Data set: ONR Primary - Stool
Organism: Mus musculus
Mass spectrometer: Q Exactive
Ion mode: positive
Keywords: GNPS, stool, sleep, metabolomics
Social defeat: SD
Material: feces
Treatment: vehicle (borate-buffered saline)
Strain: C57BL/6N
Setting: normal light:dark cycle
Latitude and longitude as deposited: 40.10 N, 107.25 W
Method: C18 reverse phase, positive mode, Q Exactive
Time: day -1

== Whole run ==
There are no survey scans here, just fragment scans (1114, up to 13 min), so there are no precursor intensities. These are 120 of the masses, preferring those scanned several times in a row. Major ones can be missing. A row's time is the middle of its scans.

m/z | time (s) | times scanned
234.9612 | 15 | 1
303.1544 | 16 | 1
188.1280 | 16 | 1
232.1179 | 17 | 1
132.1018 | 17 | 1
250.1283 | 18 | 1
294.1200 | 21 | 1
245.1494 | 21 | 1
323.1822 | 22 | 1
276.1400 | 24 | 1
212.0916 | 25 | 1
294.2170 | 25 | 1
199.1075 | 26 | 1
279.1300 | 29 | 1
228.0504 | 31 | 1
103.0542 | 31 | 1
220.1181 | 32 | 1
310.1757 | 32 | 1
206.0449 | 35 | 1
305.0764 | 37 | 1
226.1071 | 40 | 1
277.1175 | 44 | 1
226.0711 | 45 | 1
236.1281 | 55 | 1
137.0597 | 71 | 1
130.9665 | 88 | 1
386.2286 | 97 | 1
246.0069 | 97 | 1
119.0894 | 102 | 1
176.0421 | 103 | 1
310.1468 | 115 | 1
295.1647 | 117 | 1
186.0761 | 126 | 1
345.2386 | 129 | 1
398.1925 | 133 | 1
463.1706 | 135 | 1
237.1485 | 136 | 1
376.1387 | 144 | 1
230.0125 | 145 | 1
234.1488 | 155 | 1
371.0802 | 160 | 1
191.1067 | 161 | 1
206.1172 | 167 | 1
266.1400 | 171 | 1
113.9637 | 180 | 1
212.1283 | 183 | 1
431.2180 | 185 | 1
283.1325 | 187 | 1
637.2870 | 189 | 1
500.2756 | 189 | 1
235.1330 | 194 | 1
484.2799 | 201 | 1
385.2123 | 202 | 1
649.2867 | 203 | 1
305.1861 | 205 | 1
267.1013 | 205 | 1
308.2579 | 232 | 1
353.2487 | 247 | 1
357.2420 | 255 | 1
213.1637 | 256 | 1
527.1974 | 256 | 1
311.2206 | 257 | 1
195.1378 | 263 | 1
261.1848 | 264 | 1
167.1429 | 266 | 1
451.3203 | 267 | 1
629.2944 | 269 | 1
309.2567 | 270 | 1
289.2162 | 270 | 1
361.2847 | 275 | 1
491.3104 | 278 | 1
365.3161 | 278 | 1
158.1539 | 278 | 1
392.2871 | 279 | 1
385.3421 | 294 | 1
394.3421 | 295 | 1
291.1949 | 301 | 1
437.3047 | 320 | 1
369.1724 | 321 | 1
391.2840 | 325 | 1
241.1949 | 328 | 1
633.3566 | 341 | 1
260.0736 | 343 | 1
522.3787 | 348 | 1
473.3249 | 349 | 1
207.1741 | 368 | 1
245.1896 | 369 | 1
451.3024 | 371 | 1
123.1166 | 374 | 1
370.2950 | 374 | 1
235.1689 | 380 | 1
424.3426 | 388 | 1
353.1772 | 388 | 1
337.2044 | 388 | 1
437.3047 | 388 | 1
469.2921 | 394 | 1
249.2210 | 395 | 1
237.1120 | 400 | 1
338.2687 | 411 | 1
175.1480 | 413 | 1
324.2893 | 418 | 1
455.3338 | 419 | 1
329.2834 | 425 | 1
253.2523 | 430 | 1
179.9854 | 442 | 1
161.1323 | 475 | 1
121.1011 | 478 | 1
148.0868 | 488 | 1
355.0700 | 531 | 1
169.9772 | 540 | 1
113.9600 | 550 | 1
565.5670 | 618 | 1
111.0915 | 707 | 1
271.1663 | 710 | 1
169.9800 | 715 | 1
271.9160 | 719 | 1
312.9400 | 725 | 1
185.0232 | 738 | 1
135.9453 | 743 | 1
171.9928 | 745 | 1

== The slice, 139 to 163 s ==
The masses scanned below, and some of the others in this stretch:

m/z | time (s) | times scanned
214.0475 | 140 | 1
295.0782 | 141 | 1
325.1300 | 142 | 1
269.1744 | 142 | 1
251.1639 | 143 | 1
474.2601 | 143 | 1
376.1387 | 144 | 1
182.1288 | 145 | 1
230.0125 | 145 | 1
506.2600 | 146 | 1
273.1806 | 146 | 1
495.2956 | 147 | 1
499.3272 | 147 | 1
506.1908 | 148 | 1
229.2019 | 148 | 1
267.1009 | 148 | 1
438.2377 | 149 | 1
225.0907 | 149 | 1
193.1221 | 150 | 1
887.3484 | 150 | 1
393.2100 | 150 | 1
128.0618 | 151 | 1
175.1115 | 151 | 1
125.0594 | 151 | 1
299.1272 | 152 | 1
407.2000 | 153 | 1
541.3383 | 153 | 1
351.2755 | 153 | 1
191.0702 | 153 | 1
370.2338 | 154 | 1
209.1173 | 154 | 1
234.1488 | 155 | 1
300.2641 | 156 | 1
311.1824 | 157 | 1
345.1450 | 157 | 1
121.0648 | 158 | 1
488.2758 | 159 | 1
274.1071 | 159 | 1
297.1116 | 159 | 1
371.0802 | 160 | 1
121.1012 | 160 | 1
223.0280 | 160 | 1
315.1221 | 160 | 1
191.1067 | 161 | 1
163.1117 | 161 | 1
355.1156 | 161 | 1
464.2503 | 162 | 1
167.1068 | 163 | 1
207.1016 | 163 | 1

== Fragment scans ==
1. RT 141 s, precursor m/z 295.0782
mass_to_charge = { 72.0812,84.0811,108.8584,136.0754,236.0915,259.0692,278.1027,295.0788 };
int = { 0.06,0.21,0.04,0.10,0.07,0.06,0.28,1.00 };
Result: Best ion formula, uncertain: C10H19N2O4S2+. A better scan would help confirm this.

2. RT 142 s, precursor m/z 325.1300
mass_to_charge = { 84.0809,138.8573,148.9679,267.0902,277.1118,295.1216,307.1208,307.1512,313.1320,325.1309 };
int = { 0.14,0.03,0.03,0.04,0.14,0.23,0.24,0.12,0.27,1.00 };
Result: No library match. Candidate ion formulas, none certain: C15H22N2O4P+, score 0.28. Losses from the precursor: H2O to 307.1208. Fragments with one fitting formula: 84.0809 C5H10N+.

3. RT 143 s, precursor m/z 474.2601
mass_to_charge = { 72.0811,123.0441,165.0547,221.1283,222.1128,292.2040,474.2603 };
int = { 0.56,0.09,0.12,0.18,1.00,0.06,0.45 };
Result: Likely Di-dihydrocaffeoyl spermidine, O=C(CCc1ccc(O)c(O)c1)NCCCCNCCCNC(=O)CCc1ccc(O)c(O)c1 (C25H35N3O6, [M+H]+). Class: Phenols.
Ranked candidates for C25H35N3O6 [M+H]+:
  Di-dihydrocaffeoyl spermidine, O=C(CCc1ccc(O)c(O)c1)NCCCCNCCCNC(=O)CCc1ccc(O)c(O)c1 (0.79)
  NCCCCN(CCCNC(=O)CCc1ccc(O)c(O)c1)C(=O)CCc1ccc(O)c(O)c1 (0.06)
  NCCCNCCCCN(C(=O)CCc1ccc(O)c(O)c1)C(=O)CCc1ccc(O)c(O)c1 (0.03)
  NCCCN(CCCCNC(=O)CCc1ccc(O)c(O)c1)C(=O)CCc1ccc(O)c(O)c1 (0.03)
  not listed (0.09)
Fragment ions:
  m/z 72.0811 C4H10N+
  m/z 123.0441 C7H7O2+ (piece *Cc1ccc(O)c(O)c1)
  m/z 165.0547 C9H9O3+ (piece *C(=O)CCc1ccc(O)c(O)c1)
  m/z 221.1283 C12H17N2O2+
  m/z 222.1128 C12H16NO3+ (piece *CCCNC(=O)CCc1ccc(O)c(O)c1)
  m/z 474.2603 C25H36N3O6+ precursor

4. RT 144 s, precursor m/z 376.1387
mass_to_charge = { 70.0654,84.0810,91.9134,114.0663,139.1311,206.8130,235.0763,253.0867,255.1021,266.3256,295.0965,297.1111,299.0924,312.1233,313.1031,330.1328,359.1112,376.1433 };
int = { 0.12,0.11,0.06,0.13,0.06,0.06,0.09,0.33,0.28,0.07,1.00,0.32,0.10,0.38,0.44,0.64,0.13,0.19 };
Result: Composition C19H22NO7+; not identified further.
Fragment ions:
  m/z 70.0654 C4H8N+
  m/z 84.0810 C5H10N+
  m/z 235.0763 C16H11O2+
  m/z 253.0867 C16H13O3+
  m/z 255.1021 C16H15O3+
  m/z 295.0965 C18H15O4+
  m/z 297.1111 C18H17O4+ (loss of CH5NO3)
  m/z 299.0924 C17H15O5+ (loss of C2H7NO2)
  m/z 312.1233 C18H18NO4+ (loss of CH2O2 + H2O)
  m/z 330.1328 C18H20NO5+ (loss of CH2O2)
  m/z 359.1112 C19H19O7+ (loss of NH3)
  m/z 376.1433 C19H22NO7+ precursor

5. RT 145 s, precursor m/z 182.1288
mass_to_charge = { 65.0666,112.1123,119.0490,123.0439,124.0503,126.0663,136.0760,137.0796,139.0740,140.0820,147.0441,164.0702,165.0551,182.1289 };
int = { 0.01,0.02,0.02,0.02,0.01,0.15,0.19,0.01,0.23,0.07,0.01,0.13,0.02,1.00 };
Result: Ion C9H16N3O+, likely [M+H]+ of C9H15N3O; structure open.
Fragment ions:
  m/z 112.1123 C7H14N+ (loss of C2H2N2O)
  m/z 124.0503 C5H6N3O+ (loss of C4H10)
  m/z 126.0663 C5H8N3O+ (loss of C4H8)
  m/z 136.0760 C8H10NO+ (loss of CH6N2)
  m/z 139.0740 C6H9N3O+•
  m/z 140.0820 C6H10N3O+ (loss of C3H6)
  m/z 182.1289 C9H16N3O+ precursor

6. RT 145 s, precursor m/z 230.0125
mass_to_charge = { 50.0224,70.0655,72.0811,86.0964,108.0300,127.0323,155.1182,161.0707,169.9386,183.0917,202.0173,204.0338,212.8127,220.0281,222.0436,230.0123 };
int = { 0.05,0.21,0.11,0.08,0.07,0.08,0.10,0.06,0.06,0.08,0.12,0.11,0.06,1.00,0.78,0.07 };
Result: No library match. No formula scored well. Losses from the precursor: CO to 202.0173.

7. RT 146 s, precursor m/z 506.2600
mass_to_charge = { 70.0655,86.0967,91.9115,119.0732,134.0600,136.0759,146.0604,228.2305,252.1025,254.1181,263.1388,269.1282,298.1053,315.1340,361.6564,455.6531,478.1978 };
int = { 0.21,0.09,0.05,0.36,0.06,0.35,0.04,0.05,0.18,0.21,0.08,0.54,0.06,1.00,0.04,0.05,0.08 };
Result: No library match. No formula scored well. Fragments with one fitting formula: 136.0759 C8H10NO+, 86.0967 C5H12N+, 70.0655 C4H8N+.

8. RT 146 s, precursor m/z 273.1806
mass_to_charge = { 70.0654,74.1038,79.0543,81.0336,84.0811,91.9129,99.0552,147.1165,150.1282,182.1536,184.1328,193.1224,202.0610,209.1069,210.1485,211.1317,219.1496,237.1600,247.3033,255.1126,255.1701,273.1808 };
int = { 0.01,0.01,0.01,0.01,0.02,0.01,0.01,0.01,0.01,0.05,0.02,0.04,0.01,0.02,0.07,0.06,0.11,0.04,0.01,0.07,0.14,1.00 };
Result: Ion C13H25N2O4+, likely [M+H]+ of C13H24N2O4; structure open.
Fragment ions:
  m/z 70.0654 C4H8N+
  m/z 79.0543 C6H7+
  m/z 81.0336 C5H5O+
  m/z 84.0811 C5H10N+
  m/z 99.0552 C4H7N2O+
  m/z 147.1165 C11H15+
  m/z 150.1282 C10H16N+
  m/z 182.1536 C11H20NO+ (loss of C2H5NO3)
  m/z 184.1328 C10H18NO2+ (loss of C3H7NO2)
  m/z 193.1224 C12H17O2+
  m/z 210.1485 C12H20NO2+ (loss of CH5NO2)
  m/z 219.1496 C13H19N2O+ (loss of 3 H2O)
  m/z 237.1600 C13H21N2O2+ (loss of 2 H2O)
  m/z 255.1701 C13H23N2O3+ (loss of H2O)
  m/z 273.1808 C13H25N2O4+ precursor

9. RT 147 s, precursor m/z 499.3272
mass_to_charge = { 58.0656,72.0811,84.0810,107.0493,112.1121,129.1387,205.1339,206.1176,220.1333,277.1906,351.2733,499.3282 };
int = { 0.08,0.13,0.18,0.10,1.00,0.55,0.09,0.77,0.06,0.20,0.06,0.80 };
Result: Tentatively O=C(CCc1ccccc1O)NCCCNCCCCNCCCNC(=O)CCc1ccccc1O or a related isomer (C28H42N4O4, [M+H]+).
Ranked candidates for C28H42N4O4 [M+H]+:
  O=C(CCc1ccccc1O)NCCCNCCCCNCCCNC(=O)CCc1ccccc1O (0.17)
  NCCCNCCCCN(CCCNC(=O)CCc1ccc(O)cc1)C(=O)CCc1ccc(O)cc1 (in silico) (0.07)
  O=C(CCc1ccc(O)cc1)NCCCNCCCCNCCCNC(=O)CCc1ccc(O)cc1 (0.04)
  not listed (0.72)
Fragment ions:
  m/z 58.0656 C3H8N+
  m/z 72.0811 C4H10N+
  m/z 84.0810 C5H10N+
  m/z 107.0493 C7H7O+
  m/z 112.1121 C7H14N+
  m/z 129.1387 C7H17N2+
  m/z 205.1339 C12H17N2O+
  m/z 206.1176 C12H16NO2+
  m/z 220.1333 C13H18NO2+
  m/z 277.1906 C16H25N2O2+
  m/z 499.3282 C28H43N4O4+ precursor

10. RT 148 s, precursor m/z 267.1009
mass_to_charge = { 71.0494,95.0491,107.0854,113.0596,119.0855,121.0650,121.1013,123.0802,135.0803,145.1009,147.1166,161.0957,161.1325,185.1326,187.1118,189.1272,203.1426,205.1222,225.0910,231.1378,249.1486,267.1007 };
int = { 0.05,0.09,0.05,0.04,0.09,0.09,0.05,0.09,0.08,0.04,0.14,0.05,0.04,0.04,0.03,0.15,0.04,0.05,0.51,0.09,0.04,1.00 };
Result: Best ion formula, uncertain: C17H15O3+. A better scan would help confirm this.
Fragment ions:
  m/z 71.0494 C4H7O+
  m/z 95.0491 C6H7O+
  m/z 113.0596 C6H9O2+
  m/z 119.0855 C9H11+
  m/z 121.0650 C8H9O+
  m/z 135.0803 C9H11O+
  m/z 225.0910 C15H13O2+ (loss of C2H2O)
  m/z 267.1007 C17H15O3+ precursor

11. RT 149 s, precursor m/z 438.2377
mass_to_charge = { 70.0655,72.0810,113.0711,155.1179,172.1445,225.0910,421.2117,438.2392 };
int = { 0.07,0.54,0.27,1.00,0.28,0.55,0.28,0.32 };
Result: Likely Lunarine, O=C1CCC23C=CC(=O)NCCCCNCCCNC(=O)C=Cc4ccc(c2c4)OC3C1 (C25H31N3O4, [M+H]+).
Ranked candidates for C25H31N3O4 [M+H]+:
  Lunarine, O=C1CCC23C=CC(=O)NCCCCNCCCNC(=O)C=Cc4ccc(c2c4)OC3C1 (0.72)
  O=C1CCC23C=CC(=O)NCCCNCCCCNC(=O)C=Cc4ccc(c2c4)OC3C1 (0.04)
  not listed (0.24)
Fragment ions:
  m/z 70.0655 C4H8N+
  m/z 72.0810 C4H10N+
  m/z 113.0711 C5H9N2O+
  m/z 155.1179 C8H15N2O+
  m/z 172.1445 C8H18N3O+
  m/z 225.0910 C15H13O2+
  m/z 421.2117 C25H29N2O4+ (loss of NH3)
  m/z 438.2392 C25H32N3O4+ precursor

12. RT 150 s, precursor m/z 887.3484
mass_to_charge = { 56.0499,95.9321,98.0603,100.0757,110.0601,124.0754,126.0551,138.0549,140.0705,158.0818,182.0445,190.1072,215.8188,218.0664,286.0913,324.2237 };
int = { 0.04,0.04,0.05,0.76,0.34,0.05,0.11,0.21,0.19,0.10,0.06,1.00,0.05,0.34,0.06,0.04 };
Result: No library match. No formula scored well. Fragments with one fitting formula: 158.0818 C7H12NO3+, 140.0705 C7H10NO2+, 138.0549 C7H8NO2+, 126.0551 C6H8NO2+, 110.0601 C6H8NO+, 100.0757 C5H10NO+.

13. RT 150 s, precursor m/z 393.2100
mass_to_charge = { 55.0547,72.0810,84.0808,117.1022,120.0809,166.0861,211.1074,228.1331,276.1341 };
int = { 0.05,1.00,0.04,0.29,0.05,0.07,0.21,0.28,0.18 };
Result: Best ion formula, uncertain: C16H34NaO9+. Another ion of the same compound would help confirm this. Some main peaks are unassigned, so the spectrum may be mixed.

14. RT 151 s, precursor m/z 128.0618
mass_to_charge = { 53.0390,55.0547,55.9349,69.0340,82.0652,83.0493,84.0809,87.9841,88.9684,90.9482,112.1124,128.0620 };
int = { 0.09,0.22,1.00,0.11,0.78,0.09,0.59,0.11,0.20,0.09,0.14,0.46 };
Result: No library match. No formula scored well. Fragments with one fitting formula: 53.0390 C4H5+.

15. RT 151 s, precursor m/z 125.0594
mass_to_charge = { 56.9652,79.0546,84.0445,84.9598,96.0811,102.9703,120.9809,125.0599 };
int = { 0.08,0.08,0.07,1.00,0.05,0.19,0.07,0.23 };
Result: Composition C7H9O2+; not identified further. Possibly formed in the source. Some main peaks are unassigned, so the spectrum may be mixed.

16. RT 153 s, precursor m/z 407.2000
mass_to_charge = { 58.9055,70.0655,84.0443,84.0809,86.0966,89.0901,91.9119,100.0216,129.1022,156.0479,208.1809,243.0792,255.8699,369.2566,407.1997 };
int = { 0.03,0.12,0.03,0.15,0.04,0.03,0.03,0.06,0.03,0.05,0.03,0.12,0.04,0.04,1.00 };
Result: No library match. Candidate ion formulas, none certain: C21H31N2O4S+, score 0.53. The first would be C21H30N2O4S as [M+H]+. Assuming C21H31N2O4S+: peaks explained: 243.0792 C10H15N2O3S+, 156.0479 C7H10NOS+, 129.1022 C6H13N2O+, 100.0216 C4H6NS+, 86.0966 C5H12N+, 84.0809 C5H10N+, 84.0443 C4H6NO+, 70.0655 C4H8N+.

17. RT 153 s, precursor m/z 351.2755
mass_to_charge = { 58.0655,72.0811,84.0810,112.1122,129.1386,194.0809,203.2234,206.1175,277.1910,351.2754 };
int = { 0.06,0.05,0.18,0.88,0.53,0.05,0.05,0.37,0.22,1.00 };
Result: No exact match. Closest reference: FA 8:2;O amide of spermine ([M+H-H2O]+ 323.2805), shifted by +27.9949 (+CO). Ion formula C19H35N4O2+. The formula is firmer than the structure.
Fragment ions:
  m/z 58.0655 C3H8N+
  m/z 72.0811 C4H10N+
  m/z 84.0810 C5H10N+
  m/z 112.1122 C7H14N+
  m/z 129.1386 C7H17N2+
  m/z 206.1175 C12H16NO2+
  m/z 277.1910 C16H25N2O2+ (loss of C3H10N2)
  m/z 351.2754 C19H35N4O2+ precursor

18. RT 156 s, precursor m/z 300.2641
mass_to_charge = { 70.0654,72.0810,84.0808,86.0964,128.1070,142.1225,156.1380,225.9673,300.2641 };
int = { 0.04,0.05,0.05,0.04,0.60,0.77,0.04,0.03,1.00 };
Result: Composition C16H34N3O2+; not identified further.
Fragment ions:
  m/z 70.0654 C4H8N+
  m/z 72.0810 C4H10N+
  m/z 84.0808 C5H10N+
  m/z 86.0964 C5H12N+
  m/z 128.1070 C7H14NO+
  m/z 142.1225 C8H16NO+
  m/z 156.1380 C9H18NO+
  m/z 300.2641 C16H34N3O2+ precursor

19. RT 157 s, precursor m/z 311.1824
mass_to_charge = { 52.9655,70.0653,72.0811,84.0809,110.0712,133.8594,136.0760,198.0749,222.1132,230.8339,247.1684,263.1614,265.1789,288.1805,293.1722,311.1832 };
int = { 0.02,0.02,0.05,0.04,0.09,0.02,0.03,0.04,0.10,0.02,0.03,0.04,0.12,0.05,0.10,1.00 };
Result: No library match. No formula scored well. Losses from the precursor: H2O to 293.1722. Fragments with one fitting formula: 110.0712 C5H8N3+, 84.0809 C5H10N+, 72.0811 C4H10N+, 70.0653 C4H8N+.

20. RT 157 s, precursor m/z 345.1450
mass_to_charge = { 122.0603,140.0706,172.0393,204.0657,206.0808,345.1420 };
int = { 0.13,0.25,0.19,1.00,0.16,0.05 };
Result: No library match. Candidate ion formulas, none certain: C18H21N2O5+, score 0.47. Fragments with one fitting formula: 140.0706 C7H10NO2+, 122.0603 C7H8NO+.

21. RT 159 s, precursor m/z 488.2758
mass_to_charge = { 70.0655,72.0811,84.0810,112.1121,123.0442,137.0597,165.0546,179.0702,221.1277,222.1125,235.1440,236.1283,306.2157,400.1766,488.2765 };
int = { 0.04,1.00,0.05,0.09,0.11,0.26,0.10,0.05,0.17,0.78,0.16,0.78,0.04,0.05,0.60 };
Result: Composition C26H38N3O6+; not identified further.
Fragment ions:
  m/z 70.0655 C4H8N+
  m/z 72.0811 C4H10N+
  m/z 84.0810 C5H10N+
  m/z 112.1121 C7H14N+
  m/z 123.0442 C7H7O2+
  m/z 137.0597 C8H9O2+
  m/z 165.0546 C9H9O3+
  m/z 179.0702 C10H11O3+
  m/z 221.1277 C12H17N2O2+
  m/z 222.1125 C12H16NO3+
  m/z 235.1440 C13H19N2O2+
  m/z 236.1283 C13H18NO3+
  m/z 400.1766 C22H26NO6+ (loss of C4H12N2)
  m/z 488.2765 C26H38N3O6+ precursor

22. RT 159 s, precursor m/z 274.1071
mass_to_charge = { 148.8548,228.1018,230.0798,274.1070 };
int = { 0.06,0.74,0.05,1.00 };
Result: Ion C15H16NO4+, likely [M+H]+ of C15H15NO4; structure open.
Fragment ions:
  m/z 228.1018 C14H14NO2+ (loss of CH2O2)
  m/z 274.1070 C15H16NO4+ precursor

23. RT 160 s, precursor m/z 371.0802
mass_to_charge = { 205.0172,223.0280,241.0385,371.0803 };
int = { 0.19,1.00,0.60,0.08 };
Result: Likely metal adduct ion.

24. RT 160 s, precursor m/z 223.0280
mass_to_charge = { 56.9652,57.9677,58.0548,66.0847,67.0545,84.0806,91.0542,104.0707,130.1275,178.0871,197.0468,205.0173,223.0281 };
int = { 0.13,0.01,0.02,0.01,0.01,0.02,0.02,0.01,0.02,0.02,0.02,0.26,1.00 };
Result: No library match. No formula scored well. Losses from the precursor: H2O to 205.0173. Fragments with one fitting formula: 91.0542 C7H7+, 67.0545 C5H7+.

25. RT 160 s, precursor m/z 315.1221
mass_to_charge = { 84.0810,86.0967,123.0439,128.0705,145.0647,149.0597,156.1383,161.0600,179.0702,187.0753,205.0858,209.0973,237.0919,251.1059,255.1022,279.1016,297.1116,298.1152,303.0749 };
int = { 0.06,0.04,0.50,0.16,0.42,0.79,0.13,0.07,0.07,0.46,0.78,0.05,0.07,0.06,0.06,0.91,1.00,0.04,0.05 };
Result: Ion C18H19O5+, likely [M+H]+ of C18H18O5; structure open.
Ranked candidates for C18H18O5 [M+H]+:
  4-Hydroxyenterolactone, O=C1OCC(Cc2cccc(O)c2)C1Cc1ccc(O)c(O)c1 (0.14)
  4'-Hydroxyenterolactone, O=C1OCC(Cc2ccc(O)c(O)c2)C1Cc1cccc(O)c1 (0.11)
  5-Hydroxyenterolactone, O=C1OCC(Cc2cccc(O)c2)C1Cc1cc(O)cc(O)c1 (0.05)
  2'-Hydroxyenterolactone, O=C1OCC(Cc2cccc(O)c2O)C1Cc1cccc(O)c1 (0.05)
  2-Hydroxyenterolactone, O=C1OCC(Cc2cccc(O)c2)C1Cc1cccc(O)c1O (0.04)
  not listed (0.61)
Fragment ions:
  m/z 123.0439 C7H7O2+
  m/z 145.0647 C10H9O+
  m/z 149.0597 C9H9O2+
  m/z 161.0600 C10H9O2+
  m/z 179.0702 C10H11O3+
  m/z 187.0753 C12H11O2+
  m/z 205.0858 C12H13O3+
  m/z 237.0919 C16H13O2+ (loss of C2H6O3)
  m/z 251.1059 C17H15O2+ (loss of CH2O2 + H2O)
  m/z 255.1022 C16H15O3+ (loss of C2H4O2)
  m/z 279.1016 C18H15O3+ (loss of 2 H2O)
  m/z 297.1116 C18H17O4+ (loss of H2O)

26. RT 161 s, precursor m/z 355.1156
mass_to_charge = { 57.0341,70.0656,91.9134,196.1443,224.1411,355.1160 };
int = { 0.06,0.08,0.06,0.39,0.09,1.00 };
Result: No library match. No formula scored well. Fragments with one fitting formula: 70.0656 C4H8N+, 57.0341 C3H5O+.

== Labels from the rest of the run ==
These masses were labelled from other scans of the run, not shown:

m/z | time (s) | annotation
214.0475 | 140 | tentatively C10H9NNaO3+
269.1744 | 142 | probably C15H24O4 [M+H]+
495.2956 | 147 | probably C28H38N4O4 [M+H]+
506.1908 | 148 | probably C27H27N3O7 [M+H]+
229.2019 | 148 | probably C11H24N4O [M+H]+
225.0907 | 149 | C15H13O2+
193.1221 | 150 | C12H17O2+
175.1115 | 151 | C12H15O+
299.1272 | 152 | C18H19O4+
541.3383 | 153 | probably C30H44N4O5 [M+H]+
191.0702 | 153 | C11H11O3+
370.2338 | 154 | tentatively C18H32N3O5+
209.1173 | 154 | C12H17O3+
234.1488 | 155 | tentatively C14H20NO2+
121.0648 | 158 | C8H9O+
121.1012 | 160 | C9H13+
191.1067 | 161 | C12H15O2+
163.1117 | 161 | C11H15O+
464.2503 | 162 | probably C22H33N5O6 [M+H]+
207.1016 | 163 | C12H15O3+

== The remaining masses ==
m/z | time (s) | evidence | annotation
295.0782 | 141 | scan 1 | tentatively C10H19N2O4S2+
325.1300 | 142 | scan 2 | not assigned
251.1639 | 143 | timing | probably [M+H-H2O]+ of the molecule that gives 269.1744 (C15H24O4)
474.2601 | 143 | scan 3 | likely Di-dihydrocaffeoyl spermidine, C25H35N3O6 [M+H]+
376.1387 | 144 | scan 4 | C19H22NO7+
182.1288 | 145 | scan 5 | probably C9H15N3O [M+H]+
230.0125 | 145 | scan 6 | not assigned
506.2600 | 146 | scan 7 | not assigned
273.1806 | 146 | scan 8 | probably C13H24N2O4 [M+H]+
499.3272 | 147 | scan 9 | tentatively O=C(CCc1ccccc1O)NCCCNCCCCNCCCNC(=O)CCc1ccccc1O or an isomer, C28H42N4O4 [M+H]+
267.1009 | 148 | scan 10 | tentatively C17H15O3+
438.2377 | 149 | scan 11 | likely Lunarine, C25H31N3O4 [M+H]+
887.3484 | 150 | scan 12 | not assigned
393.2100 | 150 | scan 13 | tentatively C16H34NaO9+ (the spectrum may be mixed)
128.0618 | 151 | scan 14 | not assigned
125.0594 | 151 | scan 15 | probably C7H9O2+ (the spectrum may be mixed)
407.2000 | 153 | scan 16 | not assigned
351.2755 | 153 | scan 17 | C19H35N4O2+
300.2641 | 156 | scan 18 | C16H34N3O2+
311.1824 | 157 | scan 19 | not assigned
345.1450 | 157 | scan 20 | not assigned
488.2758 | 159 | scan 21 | C26H38N3O6+
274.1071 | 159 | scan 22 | probably C15H15NO4 [M+H]+
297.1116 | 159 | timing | probably [M+H-H2O]+ of the molecule that gives 315.1221 (C18H18O5)
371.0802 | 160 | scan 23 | probably a metal adduct ion
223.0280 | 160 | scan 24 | not assigned
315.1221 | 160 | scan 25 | probably C18H18O5 [M+H]+
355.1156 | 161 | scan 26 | not assigned
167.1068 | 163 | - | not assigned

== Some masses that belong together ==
- At 142 s, 2 masses probably come from one molecule, C15H24O4: 269.1744 [M+H]+ and 251.1639 [M+H-H2O]+.
- At 160 s, 2 masses probably come from one molecule, C18H18O5: 315.1221 [M+H]+ and 297.1116 [M+H-H2O]+.